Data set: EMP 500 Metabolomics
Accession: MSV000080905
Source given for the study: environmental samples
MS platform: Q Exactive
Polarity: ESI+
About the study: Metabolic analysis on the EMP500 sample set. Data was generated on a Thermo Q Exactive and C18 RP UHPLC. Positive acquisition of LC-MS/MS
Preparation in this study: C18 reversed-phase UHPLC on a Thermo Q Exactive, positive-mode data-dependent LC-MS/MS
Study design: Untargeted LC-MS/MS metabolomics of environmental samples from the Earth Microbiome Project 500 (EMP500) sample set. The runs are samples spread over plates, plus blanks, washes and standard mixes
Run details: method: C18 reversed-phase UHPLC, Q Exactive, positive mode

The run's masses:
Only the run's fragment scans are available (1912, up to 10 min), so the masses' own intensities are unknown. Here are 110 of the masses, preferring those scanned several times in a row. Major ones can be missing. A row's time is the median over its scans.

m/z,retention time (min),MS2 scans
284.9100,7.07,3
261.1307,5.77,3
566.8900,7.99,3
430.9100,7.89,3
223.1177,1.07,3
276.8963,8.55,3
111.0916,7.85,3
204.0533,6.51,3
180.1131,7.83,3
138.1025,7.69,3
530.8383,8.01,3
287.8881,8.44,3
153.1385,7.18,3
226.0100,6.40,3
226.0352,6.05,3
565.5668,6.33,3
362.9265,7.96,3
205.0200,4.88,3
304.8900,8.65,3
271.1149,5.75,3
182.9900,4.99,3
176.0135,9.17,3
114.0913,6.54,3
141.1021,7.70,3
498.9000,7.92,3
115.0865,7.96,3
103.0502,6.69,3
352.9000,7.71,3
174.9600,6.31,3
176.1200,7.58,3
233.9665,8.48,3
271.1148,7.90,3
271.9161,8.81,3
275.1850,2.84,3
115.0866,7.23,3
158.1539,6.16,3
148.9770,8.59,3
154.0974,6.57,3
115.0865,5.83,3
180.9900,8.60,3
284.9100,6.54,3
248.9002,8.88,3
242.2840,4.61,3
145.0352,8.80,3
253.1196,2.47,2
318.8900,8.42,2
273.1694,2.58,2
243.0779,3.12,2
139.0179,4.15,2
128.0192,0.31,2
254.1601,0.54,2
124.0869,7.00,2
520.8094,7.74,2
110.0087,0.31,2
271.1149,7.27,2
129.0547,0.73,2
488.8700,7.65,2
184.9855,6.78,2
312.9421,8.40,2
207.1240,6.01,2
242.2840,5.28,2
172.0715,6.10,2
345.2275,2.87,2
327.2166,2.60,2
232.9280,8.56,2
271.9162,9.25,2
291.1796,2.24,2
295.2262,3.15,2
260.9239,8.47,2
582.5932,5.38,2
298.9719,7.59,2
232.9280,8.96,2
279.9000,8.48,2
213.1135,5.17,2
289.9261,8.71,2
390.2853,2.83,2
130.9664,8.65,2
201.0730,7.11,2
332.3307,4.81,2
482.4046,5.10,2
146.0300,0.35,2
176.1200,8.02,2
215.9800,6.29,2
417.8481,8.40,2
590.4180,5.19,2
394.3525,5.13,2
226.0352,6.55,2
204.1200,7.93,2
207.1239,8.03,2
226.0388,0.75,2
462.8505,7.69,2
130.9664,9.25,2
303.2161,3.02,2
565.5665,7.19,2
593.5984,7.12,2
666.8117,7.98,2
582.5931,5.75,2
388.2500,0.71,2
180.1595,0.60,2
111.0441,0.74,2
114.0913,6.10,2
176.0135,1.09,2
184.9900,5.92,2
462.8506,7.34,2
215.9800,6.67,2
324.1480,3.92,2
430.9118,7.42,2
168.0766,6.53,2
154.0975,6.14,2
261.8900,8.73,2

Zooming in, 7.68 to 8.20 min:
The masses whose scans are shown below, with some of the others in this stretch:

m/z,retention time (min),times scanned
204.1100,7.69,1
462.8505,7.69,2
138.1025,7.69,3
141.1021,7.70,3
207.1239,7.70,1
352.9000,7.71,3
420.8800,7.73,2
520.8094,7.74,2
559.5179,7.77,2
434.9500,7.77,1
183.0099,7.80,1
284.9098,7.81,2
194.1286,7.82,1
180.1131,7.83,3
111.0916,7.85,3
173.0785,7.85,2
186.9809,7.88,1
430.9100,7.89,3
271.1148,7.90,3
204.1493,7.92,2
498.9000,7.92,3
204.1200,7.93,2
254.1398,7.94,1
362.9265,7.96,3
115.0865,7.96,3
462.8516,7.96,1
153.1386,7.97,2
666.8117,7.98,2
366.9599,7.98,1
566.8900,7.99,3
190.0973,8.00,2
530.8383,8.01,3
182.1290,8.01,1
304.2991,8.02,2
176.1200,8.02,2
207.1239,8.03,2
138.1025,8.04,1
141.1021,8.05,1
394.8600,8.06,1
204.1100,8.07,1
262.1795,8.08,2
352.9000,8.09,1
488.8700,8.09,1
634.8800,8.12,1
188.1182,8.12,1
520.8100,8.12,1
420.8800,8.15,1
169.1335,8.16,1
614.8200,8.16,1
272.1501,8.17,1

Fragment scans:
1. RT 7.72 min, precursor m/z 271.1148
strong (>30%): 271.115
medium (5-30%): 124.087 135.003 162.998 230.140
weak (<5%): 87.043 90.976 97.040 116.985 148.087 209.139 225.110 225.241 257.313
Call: Likely inorganic or metal-containing ion. This scan alone may not settle the call. Confidence 0.78.

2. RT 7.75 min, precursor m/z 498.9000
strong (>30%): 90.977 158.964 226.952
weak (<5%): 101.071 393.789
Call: Likely salt cluster ion. Confidence 0.96.

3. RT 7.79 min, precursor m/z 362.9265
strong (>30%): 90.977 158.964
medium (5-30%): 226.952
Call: Likely salt cluster ion. Confidence 0.94.

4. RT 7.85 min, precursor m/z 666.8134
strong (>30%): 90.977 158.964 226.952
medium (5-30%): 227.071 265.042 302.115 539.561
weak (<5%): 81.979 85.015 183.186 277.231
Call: Likely inorganic or metal-containing ion. Confidence 0.80.

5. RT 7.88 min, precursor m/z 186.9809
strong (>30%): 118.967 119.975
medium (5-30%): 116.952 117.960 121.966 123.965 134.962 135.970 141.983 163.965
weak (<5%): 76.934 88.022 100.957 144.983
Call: Likely inorganic or metal-containing ion. Confidence 0.80.

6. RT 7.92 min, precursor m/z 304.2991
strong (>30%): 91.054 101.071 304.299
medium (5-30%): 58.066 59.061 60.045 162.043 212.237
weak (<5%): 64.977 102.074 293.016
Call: Ion formula C21H38N+; adduct and structure open.

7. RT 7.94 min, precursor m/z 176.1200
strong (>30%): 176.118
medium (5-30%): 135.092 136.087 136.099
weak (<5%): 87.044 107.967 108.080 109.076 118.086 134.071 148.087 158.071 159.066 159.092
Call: Ion formula probably C10H14N3+. Confidence 0.84.
Peak formulas, by exact mass: m/z 176.118 C10H14N3+ (precursor); m/z 159.092 C10H11N2+; m/z 148.087 C8H10N3+; m/z 136.099 C8H12N2+•; m/z 136.087 C7H10N3+; m/z 135.092 C8H11N2+; m/z 134.071 C7H8N3+; m/z 109.076 C6H9N2+; m/z 108.080 C7H10N+

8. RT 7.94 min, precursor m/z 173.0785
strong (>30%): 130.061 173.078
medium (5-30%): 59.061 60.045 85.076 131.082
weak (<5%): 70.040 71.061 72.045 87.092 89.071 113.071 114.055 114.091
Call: Fragments with one fitting formula: 131.082 C5H11N2O2+, 113.071 C5H9N2O+. No confident formula. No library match.

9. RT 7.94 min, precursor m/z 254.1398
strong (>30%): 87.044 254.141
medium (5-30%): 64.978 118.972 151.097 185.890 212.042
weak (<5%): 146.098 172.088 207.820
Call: Ion formula probably C14H16N5+. This ion alone may not settle the call.

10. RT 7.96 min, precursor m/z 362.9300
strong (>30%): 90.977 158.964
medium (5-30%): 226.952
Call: Likely salt cluster ion. Confidence 0.97.

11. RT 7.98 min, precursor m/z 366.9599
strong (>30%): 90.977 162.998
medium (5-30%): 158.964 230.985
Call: Likely inorganic or metal-containing ion. Confidence 0.80.

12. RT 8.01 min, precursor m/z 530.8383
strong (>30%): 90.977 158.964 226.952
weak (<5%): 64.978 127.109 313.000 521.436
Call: Probably not a sample metabolite as such: salt cluster ion, C5H9O12Cl2Na7K+. Confidence 0.85.

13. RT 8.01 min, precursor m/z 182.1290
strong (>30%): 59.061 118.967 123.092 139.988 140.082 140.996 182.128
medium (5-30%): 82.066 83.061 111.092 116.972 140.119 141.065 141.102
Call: Ion formula C9H16N3O+; adduct and structure open. This scan alone may not settle the call.

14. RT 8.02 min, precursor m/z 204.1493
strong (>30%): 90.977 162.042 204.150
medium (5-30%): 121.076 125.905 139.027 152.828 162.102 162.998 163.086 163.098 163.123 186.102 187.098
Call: Neutral losses: C3H6 to 162.102. Fragments with one fitting formula: 163.123 C10H15N2+, 162.102 C9H12N3+, 121.076 C7H9N2+. No confident formula. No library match.

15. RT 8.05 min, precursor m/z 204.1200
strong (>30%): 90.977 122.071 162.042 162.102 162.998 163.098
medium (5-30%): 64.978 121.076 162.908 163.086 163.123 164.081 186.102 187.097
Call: Fragments with one fitting formula: 121.076 C7H9N2+. No confident formula. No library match.

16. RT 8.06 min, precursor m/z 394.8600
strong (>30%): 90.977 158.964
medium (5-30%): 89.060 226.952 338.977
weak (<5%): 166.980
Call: Likely inorganic or metal-containing ion. Confidence 0.80.

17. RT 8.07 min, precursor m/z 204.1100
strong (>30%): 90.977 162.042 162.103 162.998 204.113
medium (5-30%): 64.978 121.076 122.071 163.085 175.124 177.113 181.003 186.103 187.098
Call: Fragments with one fitting formula: 122.071 C6H8N3+, 121.076 C7H9N2+. No confident formula. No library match.

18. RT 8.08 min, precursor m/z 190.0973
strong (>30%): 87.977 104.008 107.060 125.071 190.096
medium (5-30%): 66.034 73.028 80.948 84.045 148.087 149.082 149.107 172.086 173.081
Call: Ion formula probably C10H12N3O+.

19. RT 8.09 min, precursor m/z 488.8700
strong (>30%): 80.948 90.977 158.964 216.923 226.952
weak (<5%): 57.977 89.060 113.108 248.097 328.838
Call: Likely inorganic or metal-containing ion. Confidence 0.80.

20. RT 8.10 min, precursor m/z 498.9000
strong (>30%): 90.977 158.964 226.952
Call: Likely salt cluster ion. Confidence 0.96.

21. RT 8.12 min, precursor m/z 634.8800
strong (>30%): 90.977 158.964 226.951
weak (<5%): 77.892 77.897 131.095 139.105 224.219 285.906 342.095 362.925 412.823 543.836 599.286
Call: Likely salt cluster ion. Confidence 0.80.

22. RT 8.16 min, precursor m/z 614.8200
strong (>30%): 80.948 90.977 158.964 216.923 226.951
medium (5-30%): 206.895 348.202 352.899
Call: Likely inorganic or metal-containing ion. Confidence 0.80.

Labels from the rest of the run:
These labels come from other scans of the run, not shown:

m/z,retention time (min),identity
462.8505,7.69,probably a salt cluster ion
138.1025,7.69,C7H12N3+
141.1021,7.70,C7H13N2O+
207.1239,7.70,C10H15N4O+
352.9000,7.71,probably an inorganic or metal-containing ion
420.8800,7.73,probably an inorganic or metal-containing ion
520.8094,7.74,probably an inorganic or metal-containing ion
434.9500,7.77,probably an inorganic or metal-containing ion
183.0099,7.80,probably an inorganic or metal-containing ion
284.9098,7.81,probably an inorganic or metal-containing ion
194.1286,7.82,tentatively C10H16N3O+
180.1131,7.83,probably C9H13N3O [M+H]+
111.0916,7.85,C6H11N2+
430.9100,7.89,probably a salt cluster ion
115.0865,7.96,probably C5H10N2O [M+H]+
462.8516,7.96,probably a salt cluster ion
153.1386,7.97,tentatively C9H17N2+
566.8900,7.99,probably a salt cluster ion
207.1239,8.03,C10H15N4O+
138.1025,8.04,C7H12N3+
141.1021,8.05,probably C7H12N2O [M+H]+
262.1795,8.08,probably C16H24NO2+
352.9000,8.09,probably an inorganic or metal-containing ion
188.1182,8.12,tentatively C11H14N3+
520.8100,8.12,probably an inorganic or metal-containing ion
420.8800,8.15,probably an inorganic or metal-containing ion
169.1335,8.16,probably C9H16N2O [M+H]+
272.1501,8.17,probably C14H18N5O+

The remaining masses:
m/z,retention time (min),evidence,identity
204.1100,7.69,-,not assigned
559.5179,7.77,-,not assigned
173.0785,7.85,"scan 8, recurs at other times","not assigned (perhaps background, or a peak's tail)"
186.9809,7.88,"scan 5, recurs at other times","probably an inorganic or metal-containing ion (perhaps background, or a peak's tail)"
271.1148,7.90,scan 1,probably an inorganic or metal-containing ion
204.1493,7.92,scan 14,not assigned
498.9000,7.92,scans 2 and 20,probably a salt cluster ion
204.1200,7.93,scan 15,not assigned
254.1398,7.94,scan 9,tentatively C14H16N5+
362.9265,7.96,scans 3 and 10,probably a salt cluster ion
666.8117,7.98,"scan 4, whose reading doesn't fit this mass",not assigned
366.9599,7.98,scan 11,probably an inorganic or metal-containing ion
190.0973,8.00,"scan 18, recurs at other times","tentatively C10H12N3O+ (perhaps background, or a peak's tail)"
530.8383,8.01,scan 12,probably a salt cluster ion
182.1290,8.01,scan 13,probably C9H16N3O+
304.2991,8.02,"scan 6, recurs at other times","probably C21H38N+ (perhaps background, or a peak's tail)"
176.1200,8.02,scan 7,tentatively C10H14N3+
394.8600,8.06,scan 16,probably an inorganic or metal-containing ion
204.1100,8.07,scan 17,not assigned
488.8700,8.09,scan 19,probably an inorganic or metal-containing ion
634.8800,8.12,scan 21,probably a salt cluster ion
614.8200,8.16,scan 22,probably an inorganic or metal-containing ion